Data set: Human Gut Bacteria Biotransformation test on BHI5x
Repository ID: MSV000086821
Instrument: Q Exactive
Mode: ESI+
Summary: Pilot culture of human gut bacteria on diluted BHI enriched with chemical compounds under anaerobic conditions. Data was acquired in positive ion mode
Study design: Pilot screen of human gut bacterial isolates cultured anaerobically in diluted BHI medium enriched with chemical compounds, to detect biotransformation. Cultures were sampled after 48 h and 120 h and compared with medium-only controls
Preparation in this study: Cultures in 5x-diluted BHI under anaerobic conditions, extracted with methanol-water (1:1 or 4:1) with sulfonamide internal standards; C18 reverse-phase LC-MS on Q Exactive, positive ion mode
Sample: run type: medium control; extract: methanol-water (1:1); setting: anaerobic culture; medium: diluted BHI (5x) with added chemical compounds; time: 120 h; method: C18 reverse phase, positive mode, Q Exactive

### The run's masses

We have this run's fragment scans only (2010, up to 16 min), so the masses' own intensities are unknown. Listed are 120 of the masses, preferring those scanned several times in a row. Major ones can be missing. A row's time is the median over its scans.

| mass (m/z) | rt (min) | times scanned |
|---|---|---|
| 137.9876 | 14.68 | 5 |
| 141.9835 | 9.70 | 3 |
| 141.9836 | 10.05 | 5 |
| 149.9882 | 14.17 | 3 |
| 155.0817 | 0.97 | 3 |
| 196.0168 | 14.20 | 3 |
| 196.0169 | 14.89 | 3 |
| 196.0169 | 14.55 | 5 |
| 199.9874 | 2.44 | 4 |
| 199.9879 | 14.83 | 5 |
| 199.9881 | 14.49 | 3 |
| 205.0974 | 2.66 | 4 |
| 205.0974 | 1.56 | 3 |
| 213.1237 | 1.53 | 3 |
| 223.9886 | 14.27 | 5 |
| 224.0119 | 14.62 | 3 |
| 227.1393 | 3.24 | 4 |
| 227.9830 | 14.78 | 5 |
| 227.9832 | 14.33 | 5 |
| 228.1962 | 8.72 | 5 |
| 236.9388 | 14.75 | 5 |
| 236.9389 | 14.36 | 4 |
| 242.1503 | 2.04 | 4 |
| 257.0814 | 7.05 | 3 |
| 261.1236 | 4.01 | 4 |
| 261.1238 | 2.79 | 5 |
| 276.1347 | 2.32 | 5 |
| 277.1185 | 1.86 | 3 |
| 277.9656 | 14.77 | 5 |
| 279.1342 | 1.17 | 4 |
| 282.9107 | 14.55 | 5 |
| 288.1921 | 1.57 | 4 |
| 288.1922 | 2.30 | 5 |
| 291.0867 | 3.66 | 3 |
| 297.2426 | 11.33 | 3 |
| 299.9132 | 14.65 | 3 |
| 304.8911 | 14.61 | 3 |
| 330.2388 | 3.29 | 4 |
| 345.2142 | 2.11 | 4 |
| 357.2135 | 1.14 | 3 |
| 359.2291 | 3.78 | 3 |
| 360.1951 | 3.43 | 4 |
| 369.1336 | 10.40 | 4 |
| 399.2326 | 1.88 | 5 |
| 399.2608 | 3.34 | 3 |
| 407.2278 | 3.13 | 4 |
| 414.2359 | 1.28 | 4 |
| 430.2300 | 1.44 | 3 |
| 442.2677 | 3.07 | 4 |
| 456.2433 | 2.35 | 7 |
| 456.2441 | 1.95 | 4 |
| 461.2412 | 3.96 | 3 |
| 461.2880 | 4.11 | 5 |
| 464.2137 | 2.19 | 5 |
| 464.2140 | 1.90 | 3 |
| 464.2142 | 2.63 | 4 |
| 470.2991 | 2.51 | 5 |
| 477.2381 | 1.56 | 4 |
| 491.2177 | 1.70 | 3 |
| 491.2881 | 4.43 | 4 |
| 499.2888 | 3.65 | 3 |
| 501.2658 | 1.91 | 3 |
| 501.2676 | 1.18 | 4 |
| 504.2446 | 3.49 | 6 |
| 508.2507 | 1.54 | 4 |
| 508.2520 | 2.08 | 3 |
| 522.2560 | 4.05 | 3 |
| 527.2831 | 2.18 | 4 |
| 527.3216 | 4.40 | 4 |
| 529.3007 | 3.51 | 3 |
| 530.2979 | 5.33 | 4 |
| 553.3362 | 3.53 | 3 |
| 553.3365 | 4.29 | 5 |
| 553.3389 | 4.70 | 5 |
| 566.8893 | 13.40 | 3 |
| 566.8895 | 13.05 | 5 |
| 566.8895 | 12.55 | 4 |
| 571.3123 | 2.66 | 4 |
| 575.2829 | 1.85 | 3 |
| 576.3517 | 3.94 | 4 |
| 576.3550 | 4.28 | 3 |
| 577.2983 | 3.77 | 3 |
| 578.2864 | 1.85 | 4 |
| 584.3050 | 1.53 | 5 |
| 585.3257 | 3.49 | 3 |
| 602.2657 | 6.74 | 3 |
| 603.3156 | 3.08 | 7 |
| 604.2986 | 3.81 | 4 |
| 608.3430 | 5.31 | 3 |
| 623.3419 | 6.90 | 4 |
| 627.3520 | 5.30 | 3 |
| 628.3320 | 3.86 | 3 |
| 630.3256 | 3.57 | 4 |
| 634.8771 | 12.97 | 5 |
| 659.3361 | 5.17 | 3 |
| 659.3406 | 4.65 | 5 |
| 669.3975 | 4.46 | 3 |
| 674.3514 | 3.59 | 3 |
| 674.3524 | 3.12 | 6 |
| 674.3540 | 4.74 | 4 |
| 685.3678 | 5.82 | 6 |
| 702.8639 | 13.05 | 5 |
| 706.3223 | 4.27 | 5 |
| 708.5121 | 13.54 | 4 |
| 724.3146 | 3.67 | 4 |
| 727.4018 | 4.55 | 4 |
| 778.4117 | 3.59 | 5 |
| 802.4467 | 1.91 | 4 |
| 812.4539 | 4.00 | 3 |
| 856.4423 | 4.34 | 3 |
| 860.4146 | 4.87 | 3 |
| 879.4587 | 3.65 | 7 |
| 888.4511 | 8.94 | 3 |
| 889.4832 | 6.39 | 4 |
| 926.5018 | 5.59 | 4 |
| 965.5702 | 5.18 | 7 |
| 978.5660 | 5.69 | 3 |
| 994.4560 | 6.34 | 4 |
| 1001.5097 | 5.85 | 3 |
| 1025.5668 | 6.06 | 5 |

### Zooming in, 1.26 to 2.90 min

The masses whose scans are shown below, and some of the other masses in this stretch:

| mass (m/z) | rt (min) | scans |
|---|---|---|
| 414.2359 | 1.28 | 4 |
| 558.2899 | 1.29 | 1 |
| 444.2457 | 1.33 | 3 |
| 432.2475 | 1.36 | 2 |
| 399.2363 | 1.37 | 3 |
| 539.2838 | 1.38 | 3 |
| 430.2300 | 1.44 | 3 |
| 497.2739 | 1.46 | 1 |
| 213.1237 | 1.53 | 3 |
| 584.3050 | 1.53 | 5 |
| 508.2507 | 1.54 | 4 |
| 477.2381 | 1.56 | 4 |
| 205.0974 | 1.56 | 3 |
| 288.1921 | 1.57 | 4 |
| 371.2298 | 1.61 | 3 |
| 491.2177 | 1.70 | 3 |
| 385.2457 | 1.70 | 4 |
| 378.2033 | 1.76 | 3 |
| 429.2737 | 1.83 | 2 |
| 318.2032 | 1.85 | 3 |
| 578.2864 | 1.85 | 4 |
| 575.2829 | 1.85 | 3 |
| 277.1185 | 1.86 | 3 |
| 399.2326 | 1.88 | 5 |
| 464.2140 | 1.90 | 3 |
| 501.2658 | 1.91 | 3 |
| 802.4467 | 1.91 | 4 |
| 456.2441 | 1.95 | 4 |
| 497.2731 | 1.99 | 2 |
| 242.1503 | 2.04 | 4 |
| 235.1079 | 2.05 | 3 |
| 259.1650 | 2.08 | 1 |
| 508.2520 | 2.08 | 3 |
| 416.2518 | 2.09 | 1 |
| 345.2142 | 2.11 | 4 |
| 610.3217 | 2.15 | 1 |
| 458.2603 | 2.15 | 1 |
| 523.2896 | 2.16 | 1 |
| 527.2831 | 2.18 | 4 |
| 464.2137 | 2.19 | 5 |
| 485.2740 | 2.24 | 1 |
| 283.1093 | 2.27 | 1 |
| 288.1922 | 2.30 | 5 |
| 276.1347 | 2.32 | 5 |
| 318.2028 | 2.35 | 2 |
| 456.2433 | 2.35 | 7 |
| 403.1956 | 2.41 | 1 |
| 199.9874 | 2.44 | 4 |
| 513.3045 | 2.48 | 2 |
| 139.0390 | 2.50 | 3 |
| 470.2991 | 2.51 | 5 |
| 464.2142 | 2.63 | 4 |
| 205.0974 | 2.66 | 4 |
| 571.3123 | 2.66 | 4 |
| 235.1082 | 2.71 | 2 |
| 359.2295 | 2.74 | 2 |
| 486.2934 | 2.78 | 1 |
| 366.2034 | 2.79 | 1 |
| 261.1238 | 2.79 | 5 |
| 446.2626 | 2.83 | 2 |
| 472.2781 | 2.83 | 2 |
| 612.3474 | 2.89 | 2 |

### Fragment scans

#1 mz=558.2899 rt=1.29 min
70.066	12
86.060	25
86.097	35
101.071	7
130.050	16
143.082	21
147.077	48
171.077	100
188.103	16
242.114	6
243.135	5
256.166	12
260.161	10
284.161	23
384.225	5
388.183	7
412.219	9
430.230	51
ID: Likely formula C23H39N7O9 ([M+H]+, ion C23H40N7O9+). Likely class: Carboxylic acids and derivatives.
Annotated peaks:
70.066: C4H8N+
86.060: C4H8NO+
86.097: C5H12N+
101.071: C4H9N2O+
130.050: C5H8NO3+
143.082: C6H11N2O2+
147.077: C5H11N2O3+
171.077: C7H11N2O3+
188.103: C7H14N3O3+
242.114: C10H16N3O4+
243.135: C12H15N6+
256.166: C12H22N3O3+
388.183: C15H26N5O7+ loss of C8H14N2O2
412.219: C18H30N5O6+ loss of C5H10N2O3
430.230: C18H32N5O7+ loss of C5H8N2O2

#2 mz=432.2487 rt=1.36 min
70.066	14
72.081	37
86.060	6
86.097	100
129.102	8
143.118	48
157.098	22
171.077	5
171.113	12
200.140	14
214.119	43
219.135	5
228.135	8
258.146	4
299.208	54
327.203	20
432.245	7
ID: Low-mass fragments fit 171.113 C8H15N2O2+, 157.098 C7H13N2O2+, 143.118 C7H15N2O+, 129.102 C6H13N2O+, 86.097 C5H12N+, 86.060 C4H8NO+, 72.081 C4H10N+, 70.066 C4H8N+. Formula candidates: C23H34N3O5+ 0.22. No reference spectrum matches.

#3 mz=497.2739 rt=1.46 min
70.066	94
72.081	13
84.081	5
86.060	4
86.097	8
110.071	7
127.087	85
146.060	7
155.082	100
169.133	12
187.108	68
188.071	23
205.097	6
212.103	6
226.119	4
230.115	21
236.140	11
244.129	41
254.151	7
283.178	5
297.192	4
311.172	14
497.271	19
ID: Tentatively CC(NC(=O)C1CCCN1C(=O)CNC(=O)C(NC(=O)C1CCCN1C(=O)CN)C(C)C)C(=O)O or a related isomer (C22H36N6O7, [M+H]+). Likely class: Polypeptides.
Annotated peaks:
70.066: C4H8N+
72.081: C4H10N+
84.081: C5H10N+
86.060: C4H8NO+
86.097: C5H12N+
110.071: C5H8N3+
127.087: C6H11N2O+
146.060: C9H8NO+
155.082: C7H11N2O2+
169.133: C9H17N2O+
187.108: C8H15N2O3+
188.071: C11H10NO2+
205.097: C11H13N2O2+
212.103: C9H14N3O3+
226.119: C10H16N3O3+
230.115: C9H16N3O4+
236.140: C12H18N3O2+
244.129: C10H18N3O4+
254.151: C12H20N3O3+
311.172: C14H23N4O4+ loss of C8H14N2O3
497.271: precursor

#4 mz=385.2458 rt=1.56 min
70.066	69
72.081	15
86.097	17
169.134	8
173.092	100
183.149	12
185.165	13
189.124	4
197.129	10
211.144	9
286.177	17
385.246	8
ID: Likely formula C18H32N4O5 ([M+H]+, ion C18H33N4O5+).
Annotated peaks:
70.066: C4H8N+
72.081: C4H10N+
86.097: C5H12N+
169.134: C9H17N2O+
173.092: C7H13N2O3+
183.149: C10H19N2O+
185.165: C10H21N2O+
189.124: C8H17N2O3+ loss of C10H16N2O2
197.129: C10H17N2O2+ loss of C8H16N2O3
211.144: C11H19N2O2+ loss of C7H14N2O3
286.177: C13H24N3O4+ loss of C5H9NO
385.246: precursor

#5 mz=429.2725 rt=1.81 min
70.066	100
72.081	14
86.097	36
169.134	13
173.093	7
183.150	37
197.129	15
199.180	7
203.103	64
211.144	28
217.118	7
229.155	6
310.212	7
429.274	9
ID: Ion formula probably C20H37N4O6+. A better scan would help confirm this.
Annotated peaks:
70.066: C4H8N+
72.081: C4H10N+
86.097: C5H12N+
169.134: C9H17N2O+
173.093: C7H13N2O3+
183.150: C10H19N2O+
197.129: C10H17N2O2+
199.180: C11H23N2O+
203.103: C8H15N2O4+
211.144: C11H19N2O2+
217.118: C9H17N2O4+
229.155: C11H21N2O3+
310.212: C16H28N3O3+ loss of C4H9NO3
429.274: precursor

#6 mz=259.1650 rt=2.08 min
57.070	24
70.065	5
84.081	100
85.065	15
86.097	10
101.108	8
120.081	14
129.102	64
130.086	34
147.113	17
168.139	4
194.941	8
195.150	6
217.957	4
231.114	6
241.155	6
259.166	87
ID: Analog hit: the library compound | CCCC=CC(=O)NC(CCCCN)C(=O)O | [M+H]+ | delta +15.9949 | +O. Formula C12H22N2O4, [M+H]+. Treat the relationship as a lead only.
Annotated peaks:
70.065: C4H8N+ loss of C8H15NO4
84.081: C5H10N+ loss of C7H13NO4
85.065: C5H9O+ loss of C7H14N2O3
86.097: C5H12N+ loss of C7H11NO4
101.108: C5H13N2+ loss of C7H10O4
129.102: C6H13N2O+ loss of C6H10O3
130.086: C6H12NO2+ loss of C6H11NO2
147.113: C6H15N2O2+ loss of C6H8O2
241.155: C12H21N2O3+ loss of H2O
259.166: precursor

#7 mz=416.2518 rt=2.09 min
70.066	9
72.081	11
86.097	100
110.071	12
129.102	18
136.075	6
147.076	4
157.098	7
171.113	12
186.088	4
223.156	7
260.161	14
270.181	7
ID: Likely formula C18H33N5O6 ([M+H]+, ion C18H34N5O6+). Likely class: Polypeptides.
Annotated peaks:
70.066: C4H8N+
72.081: C4H10N+
86.097: C5H12N+
110.071: C5H8N3+
129.102: C6H13N2O+
136.075: C8H10NO+
147.076: C5H11N2O3+
157.098: C7H13N2O2+
171.113: C8H15N2O2+
186.088: C7H12N3O3+
223.156: C11H19N4O+ loss of C7H15NO5
260.161: C11H22N3O4+ loss of C7H12N2O2
270.181: C13H24N3O3+ loss of C5H10N2O3

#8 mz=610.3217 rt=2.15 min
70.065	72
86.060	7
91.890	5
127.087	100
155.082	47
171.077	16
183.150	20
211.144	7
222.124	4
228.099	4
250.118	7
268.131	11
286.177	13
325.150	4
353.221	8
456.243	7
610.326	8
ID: Likely formula C27H43N7O9 ([M+H]+, ion C27H44N7O9+). Likely class: Polypeptides.
Structure candidates for C27H43N7O9 [M+H]+, most likely first:
CC(C)CC(NC(=O)C1CCCN1C(=O)CNC(=O)C1CC(O)CN1C(=O)C1CCCN1C(=O)CN)C(=O)NCC(=O)O (in silico) (0.18)
none of these (0.82)
Annotated peaks:
70.065: C4H8N+
86.060: C4H8NO+
127.087: C6H11N2O+
155.082: C7H11N2O2+
171.077: C7H11N2O3+
183.150: C10H19N2O+
211.144: C11H19N2O2+
222.124: C11H16N3O2+
228.099: C10H10N7+
250.118: C12H16N3O3+
456.243: C15H34N7O9+ loss of C12H10
610.326: precursor

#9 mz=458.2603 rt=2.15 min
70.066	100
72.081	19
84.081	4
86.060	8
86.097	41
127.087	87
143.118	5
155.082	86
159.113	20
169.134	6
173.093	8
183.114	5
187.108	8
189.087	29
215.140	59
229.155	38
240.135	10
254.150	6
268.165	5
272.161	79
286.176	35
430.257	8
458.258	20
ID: Low-mass fragments fit 173.093 C7H13N2O3+, 169.134 C9H17N2O+, 159.113 C7H15N2O2+, 155.082 C7H11N2O2+, 127.087 C6H11N2O+, 86.097 C5H12N+, 86.060 C4H8NO+, 72.081 C4H10N+, 70.066 C4H8N+. Formula: undetermined. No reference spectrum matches.

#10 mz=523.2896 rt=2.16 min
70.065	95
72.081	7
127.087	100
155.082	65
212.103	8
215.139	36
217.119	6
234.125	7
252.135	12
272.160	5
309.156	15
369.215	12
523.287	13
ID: Likely formula C24H38N6O7 ([M+H]+, ion C24H39N6O7+). Likely class: Polypeptides.
Structure candidates for C24H38N6O7 [M+H]+, most likely first:
CC(C)C(NC(=O)C1CCCN1C(=O)CNC(=O)C1CCCN1C(=O)C1CCCN1C(=O)CN)C(=O)O (in silico) (0.19)
none of these (0.81)
Annotated peaks:
70.065: C4H8N+
72.081: C4H10N+
127.087: C6H11N2O+
155.082: C7H11N2O2+
212.103: C9H14N3O3+
215.139: C10H19N2O3+
252.135: C12H18N3O3+
309.156: C14H21N4O4+
369.215: C17H29N4O5+ loss of C7H10N2O2
523.287: precursor

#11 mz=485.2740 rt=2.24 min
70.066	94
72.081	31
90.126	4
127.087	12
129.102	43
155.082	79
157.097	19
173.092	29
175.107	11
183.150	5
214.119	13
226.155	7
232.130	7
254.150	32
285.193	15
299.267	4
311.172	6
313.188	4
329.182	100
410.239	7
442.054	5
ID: Low-mass fragments fit 173.092 C7H13N2O3+, 157.097 C7H13N2O2+, 155.082 C7H11N2O2+, 129.102 C6H13N2O+, 127.087 C6H11N2O+, 72.081 C4H10N+, 70.066 C4H8N+. Formula: undetermined. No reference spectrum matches.

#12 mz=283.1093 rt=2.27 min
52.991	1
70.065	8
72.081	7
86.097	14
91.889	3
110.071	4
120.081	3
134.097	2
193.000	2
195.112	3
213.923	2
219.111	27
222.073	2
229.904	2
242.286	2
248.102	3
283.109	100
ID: Likely formula C11H20N2O3S ([M+Na]+, ion C11H20N2NaO3S+). Likely class: Carboxylic acids and derivatives. This ion alone may not settle the call.
Annotated peaks:
70.065: C4H8N+
72.081: C4H10N+
86.097: C5H12N+ loss of C6H8NNaO3S
120.081: C8H10N+
134.097: C9H12N+
195.112: C10H15N2O2+
219.111: C10H16N2NaO2+ loss of CH4OS
283.109: precursor

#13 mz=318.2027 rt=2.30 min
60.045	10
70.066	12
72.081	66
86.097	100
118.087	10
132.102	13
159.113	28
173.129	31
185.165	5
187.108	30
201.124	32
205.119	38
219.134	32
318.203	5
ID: Likely formula C14H27N3O5 ([M+H]+, ion C14H28N3O5+). Likely class: Polypeptides.
Annotated peaks:
60.045: C2H6NO+
70.066: C4H8N+
72.081: C4H10N+
86.097: C5H12N+
118.087: C5H12NO2+
132.102: C6H14NO2+ loss of C8H14N2O3
159.113: C7H15N2O2+ loss of C7H13NO3
173.129: C8H17N2O2+ loss of C6H11NO3
185.165: C10H21N2O+ loss of C4H7NO4
187.108: C8H15N2O3+ loss of C6H13NO2
201.124: C9H17N2O3+ loss of C5H11NO2
205.119: C8H17N2O4+ loss of C6H11NO
219.134: C9H19N2O4+ loss of C5H9NO
318.203: precursor

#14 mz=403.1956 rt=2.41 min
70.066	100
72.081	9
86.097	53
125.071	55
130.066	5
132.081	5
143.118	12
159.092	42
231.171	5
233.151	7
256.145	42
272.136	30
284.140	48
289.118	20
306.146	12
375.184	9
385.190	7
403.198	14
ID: Low-mass fragments fit 159.092 C10H11N2+, 143.118 C7H15N2O+, 132.081 C9H10N+, 125.071 C6H9N2O+, 86.097 C5H12N+, 72.081 C4H10N+, 70.066 C4H8N+. Formula: undetermined. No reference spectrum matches.

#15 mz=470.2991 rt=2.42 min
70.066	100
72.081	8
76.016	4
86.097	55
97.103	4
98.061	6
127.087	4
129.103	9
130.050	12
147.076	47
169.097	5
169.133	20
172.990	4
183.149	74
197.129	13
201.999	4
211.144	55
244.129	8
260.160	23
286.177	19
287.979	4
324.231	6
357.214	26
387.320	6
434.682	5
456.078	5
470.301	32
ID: Likely formula C22H39N5O6 ([M+H]+, ion C22H40N5O6+). Likely class: Polypeptides.
Annotated peaks:
70.066: C4H8N+
72.081: C4H10N+
86.097: C5H12N+
98.061: C5H8NO+
127.087: C6H11N2O+
129.103: C6H13N2O+
130.050: C5H8NO3+
147.076: C5H11N2O3+
169.097: C8H13N2O2+
169.133: C9H17N2O+
183.149: C10H19N2O+
197.129: C10H17N2O2+
211.144: C11H19N2O2+
244.129: C10H18N3O4+
260.160: C11H22N3O4+
286.177: C13H24N3O4+ loss of C9H16N2O2
357.214: C16H29N4O5+ loss of C6H11NO
470.301: precursor

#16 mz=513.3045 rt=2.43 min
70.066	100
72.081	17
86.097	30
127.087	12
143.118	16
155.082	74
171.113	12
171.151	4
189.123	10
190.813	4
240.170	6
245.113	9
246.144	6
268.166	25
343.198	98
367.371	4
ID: Likely formula C23H40N6O7 ([M+H]+, ion C23H41N6O7+). Likely class: Polypeptides.
Annotated peaks:
70.066: C4H8N+
72.081: C4H10N+
86.097: C5H12N+
127.087: C6H11N2O+
143.118: C7H15N2O+
155.082: C7H11N2O2+
171.113: C8H15N2O2+
189.123: C8H17N2O3+
240.170: C12H22N3O2+
245.113: C10H17N2O5+
268.166: C13H22N3O3+
343.198: C15H27N4O5+ loss of C8H14N2O2

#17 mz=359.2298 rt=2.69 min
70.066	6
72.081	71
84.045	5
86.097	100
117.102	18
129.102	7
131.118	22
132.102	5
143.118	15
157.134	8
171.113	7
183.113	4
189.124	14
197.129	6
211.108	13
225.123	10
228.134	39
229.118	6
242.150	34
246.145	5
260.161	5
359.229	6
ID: Tentatively Leu-Gln-Val, CC(C)CC(N)C(=O)NC(CCC(N)=O)C(=O)NC(C(=O)O)C(C)C or a related isomer (C16H30N4O5, [M+H]+).
Structure candidates for C16H30N4O5 [M+H]+, most likely first:
Leu-Gln-Val, CC(C)CC(N)C(=O)NC(CCC(N)=O)C(=O)NC(C(=O)O)C(C)C (0.07)
Val-Gln-Ile, CCC(C)C(NC(=O)C(CCC(N)=O)NC(=O)C(N)C(C)C)C(=O)O (0.05)
Val-Gln-Leu, CC(C)CC(NC(=O)C(CCC(N)=O)NC(=O)C(N)C(C)C)C(=O)O (0.04)
none of these (0.84)
Annotated peaks:
70.066: C4H8N+
72.081: C4H10N+
84.045: C4H6NO+
86.097: C5H12N+
117.102: C5H13N2O+
129.102: C6H13N2O+
131.118: C6H15N2O+
132.102: C6H14NO2+
143.118: C7H15N2O+
157.134: C8H17N2O+
171.113: C8H15N2O2+ loss of C8H16N2O3
183.113: C9H15N2O2+ loss of C7H16N2O3
189.124: C8H17N2O3+ loss of C8H14N2O2
197.129: C10H17N2O2+ loss of C6H14N2O3
211.108: C10H15N2O3+ loss of C6H16N2O2
225.123: C11H17N2O3+ loss of C5H14N2O2
228.134: C10H18N3O3+ loss of C6H13NO2
229.118: C10H17N2O4+ loss of C6H14N2O
242.150: C11H20N3O3+ loss of C5H11NO2
246.145: C10H20N3O4+ loss of C6H11NO
260.161: C11H22N3O4+ loss of C5H9NO
359.229: precursor

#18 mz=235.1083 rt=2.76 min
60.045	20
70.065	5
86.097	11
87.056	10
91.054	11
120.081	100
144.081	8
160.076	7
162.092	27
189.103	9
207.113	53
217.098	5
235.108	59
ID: Tentatively CYCLO(-PHE-SER), O=C1NC(Cc2ccccc2)C(=O)NC1CO or a related isomer (C12H14N2O3, [M+H]+). Likely class: Carboxylic acids and derivatives.
Annotated peaks:
60.045: C2H6NO+ loss of C10H9NO2
70.065: C4H8N+ loss of C8H7NO3
87.056: C3H7N2O+ loss of C9H8O2
91.054: C7H7+ loss of C5H8N2O3
120.081: C8H10N+ loss of C4H5NO3
144.081: C10H10N+ loss of C2H5NO3
160.076: C10H10NO+ loss of C2H5NO2
162.092: C10H12NO+ loss of C2H3NO2
189.103: C11H13N2O+ loss of CH2O2
207.113: C11H15N2O2+ loss of CO
217.098: C12H13N2O2+ loss of H2O
235.108: precursor

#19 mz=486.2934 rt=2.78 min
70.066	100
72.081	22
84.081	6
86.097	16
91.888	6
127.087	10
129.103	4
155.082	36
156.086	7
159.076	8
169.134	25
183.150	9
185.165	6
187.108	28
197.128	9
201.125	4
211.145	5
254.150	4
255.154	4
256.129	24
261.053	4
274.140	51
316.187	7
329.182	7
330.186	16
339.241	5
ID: Ion formula probably C22H40N5O7+. This spectrum alone may not be enough to confirm it.
Annotated peaks:
70.066: C4H8N+
72.081: C4H10N+
84.081: C5H10N+
86.097: C5H12N+
127.087: C6H11N2O+
129.103: C6H13N2O+
155.082: C7H11N2O2+
159.076: C6H11N2O3+
169.134: C9H17N2O+
183.150: C10H19N2O+
185.165: C10H21N2O+
187.108: C8H15N2O3+
197.128: C10H17N2O2+
254.150: C12H20N3O3+
256.129: C11H18N3O4+
274.140: C11H20N3O5+
316.187: C14H26N3O5+ loss of C8H14N2O2
329.182: C14H25N4O5+ loss of C8H15NO2

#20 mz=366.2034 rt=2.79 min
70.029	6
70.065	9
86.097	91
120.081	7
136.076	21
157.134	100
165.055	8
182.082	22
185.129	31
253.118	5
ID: Likely formula C18H27N3O5 ([M+H]+, ion C18H28N3O5+). Likely class: Polypeptides.
Structure candidates for C18H27N3O5 [M+H]+, most likely first:
Ile-Ala-Tyr, CCC(C)C(N)C(=O)NC(C)C(=O)NC(Cc1ccc(O)cc1)C(=O)O (0.17)
Ala-Ile-Tyr, CCC(C)C(NC(=O)C(C)N)C(=O)NC(Cc1ccc(O)cc1)C(=O)O (0.10)
Leu-Ala-Tyr, CC(C)CC(N)C(=O)NC(C)C(=O)NC(Cc1ccc(O)cc1)C(=O)O (0.06)
none of these (0.67)
Annotated peaks:
70.029: C3H4NO+
70.065: C4H8N+
86.097: C5H12N+
120.081: C8H10N+
136.076: C8H10NO+
157.134: C8H17N2O+
165.055: C9H9O3+
182.082: C9H12NO3+ loss of C9H16N2O2
185.129: C9H17N2O2+ loss of C9H11NO3
253.118: C12H17N2O4+ loss of C6H11NO

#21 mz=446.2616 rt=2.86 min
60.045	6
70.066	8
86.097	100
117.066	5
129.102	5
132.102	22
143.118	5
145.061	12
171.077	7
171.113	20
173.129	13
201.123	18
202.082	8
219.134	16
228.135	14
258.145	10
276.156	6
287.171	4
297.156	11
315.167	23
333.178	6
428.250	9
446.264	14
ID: Likely formula C19H35N5O7 ([M+H]+, ion C19H36N5O7+). Likely class: Polypeptides.
Annotated peaks:
60.045: C2H6NO+
70.066: C4H8N+
86.097: C5H12N+
117.066: C4H9N2O2+
129.102: C6H13N2O+
132.102: C6H14NO2+
143.118: C7H15N2O+
145.061: C5H9N2O3+
171.077: C7H11N2O3+
171.113: C8H15N2O2+
173.129: C8H17N2O2+
201.123: C9H17N2O3+
202.082: C7H12N3O4+
219.134: C9H19N2O4+
228.135: C10H18N3O3+
258.145: C11H20N3O4+ loss of C8H16N2O3
276.156: C11H22N3O5+ loss of C8H14N2O2
287.171: C12H23N4O4+ loss of C7H13NO3
297.156: C13H21N4O4+ loss of C6H15NO3
315.167: C13H23N4O5+ loss of C6H13NO2
333.178: C13H25N4O6+ loss of C6H11NO
428.250: C19H34N5O6+ loss of H2O
446.264: precursor

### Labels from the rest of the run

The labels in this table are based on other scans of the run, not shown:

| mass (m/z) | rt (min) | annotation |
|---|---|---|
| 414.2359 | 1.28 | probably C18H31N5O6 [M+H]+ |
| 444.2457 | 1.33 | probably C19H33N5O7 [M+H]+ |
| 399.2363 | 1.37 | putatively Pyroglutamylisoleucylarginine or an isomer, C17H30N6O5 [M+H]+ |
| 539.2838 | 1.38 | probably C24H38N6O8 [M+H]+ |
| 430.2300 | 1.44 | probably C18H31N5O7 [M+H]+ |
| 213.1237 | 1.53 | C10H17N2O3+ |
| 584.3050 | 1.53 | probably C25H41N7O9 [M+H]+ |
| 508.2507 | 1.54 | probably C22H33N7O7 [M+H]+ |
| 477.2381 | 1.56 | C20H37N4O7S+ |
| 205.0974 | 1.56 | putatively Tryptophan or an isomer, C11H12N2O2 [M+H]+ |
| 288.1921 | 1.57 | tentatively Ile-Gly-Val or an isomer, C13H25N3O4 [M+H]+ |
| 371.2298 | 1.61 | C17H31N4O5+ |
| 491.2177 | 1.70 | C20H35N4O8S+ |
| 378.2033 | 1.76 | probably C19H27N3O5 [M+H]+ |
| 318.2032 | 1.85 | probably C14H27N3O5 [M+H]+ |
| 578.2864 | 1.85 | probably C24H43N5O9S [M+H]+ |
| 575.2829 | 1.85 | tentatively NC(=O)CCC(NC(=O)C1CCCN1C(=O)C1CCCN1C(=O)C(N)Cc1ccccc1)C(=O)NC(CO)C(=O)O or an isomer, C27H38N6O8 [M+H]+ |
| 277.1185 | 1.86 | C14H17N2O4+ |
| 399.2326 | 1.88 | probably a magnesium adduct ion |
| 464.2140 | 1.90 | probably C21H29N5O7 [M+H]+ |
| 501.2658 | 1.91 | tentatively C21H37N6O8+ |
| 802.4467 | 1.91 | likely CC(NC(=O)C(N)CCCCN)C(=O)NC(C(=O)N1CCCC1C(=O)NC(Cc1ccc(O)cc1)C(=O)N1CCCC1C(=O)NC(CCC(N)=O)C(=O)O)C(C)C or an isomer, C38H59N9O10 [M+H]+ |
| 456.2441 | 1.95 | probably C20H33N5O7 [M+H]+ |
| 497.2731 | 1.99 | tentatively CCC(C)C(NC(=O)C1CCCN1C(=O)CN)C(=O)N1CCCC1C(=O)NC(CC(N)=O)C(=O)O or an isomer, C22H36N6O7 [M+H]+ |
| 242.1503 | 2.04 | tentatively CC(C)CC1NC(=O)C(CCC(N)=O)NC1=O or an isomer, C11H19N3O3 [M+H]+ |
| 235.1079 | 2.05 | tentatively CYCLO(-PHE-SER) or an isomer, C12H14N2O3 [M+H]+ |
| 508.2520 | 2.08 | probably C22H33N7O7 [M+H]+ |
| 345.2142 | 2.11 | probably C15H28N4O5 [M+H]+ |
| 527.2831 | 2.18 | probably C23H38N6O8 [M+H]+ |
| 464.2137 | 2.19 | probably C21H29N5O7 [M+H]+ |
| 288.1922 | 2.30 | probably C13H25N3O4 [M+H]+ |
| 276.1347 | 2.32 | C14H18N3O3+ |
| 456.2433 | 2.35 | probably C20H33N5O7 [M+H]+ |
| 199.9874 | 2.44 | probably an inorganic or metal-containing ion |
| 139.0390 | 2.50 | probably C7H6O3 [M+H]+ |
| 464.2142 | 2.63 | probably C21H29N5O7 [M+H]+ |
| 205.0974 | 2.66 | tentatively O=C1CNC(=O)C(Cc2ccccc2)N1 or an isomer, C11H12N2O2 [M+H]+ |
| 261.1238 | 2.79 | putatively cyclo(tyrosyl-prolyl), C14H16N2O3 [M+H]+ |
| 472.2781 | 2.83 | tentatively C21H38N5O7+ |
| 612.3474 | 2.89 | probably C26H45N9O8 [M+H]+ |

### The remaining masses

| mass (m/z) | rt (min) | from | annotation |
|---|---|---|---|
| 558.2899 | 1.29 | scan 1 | probably C23H39N7O9 [M+H]+ |
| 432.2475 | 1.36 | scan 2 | no label |
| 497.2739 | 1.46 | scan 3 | tentatively CC(NC(=O)C1CCCN1C(=O)CNC(=O)C(NC(=O)C1CCCN1C(=O)CN)C(C)C)C(=O)O or an isomer, C22H36N6O7 [M+H]+ |
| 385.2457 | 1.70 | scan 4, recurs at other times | probably C18H32N4O5 [M+H]+ (perhaps background, or a peak's tail) |
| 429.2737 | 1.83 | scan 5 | tentatively C20H37N4O6+ |
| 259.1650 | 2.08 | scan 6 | probably C12H22N2O4 [M+H]+ |
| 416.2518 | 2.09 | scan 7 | probably C18H33N5O6 [M+H]+ |
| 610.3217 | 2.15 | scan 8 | probably C27H43N7O9 [M+H]+ |
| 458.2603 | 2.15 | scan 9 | no label |
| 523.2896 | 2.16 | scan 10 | probably C24H38N6O7 [M+H]+ |
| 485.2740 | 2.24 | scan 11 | no label |
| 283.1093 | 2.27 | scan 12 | probably C11H20N2O3S [M+Na]+ |
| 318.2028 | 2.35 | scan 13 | probably C14H27N3O5 [M+H]+ |
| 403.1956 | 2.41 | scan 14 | no label |
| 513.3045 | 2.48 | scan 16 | probably C23H40N6O7 [M+H]+ |
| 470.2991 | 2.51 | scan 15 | probably C22H39N5O6 [M+H]+ |
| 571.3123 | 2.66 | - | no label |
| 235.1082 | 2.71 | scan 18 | tentatively CYCLO(-PHE-SER) or an isomer, C12H14N2O3 [M+H]+ |
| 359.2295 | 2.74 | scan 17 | tentatively Leu-Gln-Val or an isomer, C16H30N4O5 [M+H]+ |
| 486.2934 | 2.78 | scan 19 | tentatively C22H40N5O7+ |
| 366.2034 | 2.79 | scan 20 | probably C18H27N3O5 [M+H]+ |
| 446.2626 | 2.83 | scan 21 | probably C19H35N5O7 [M+H]+ |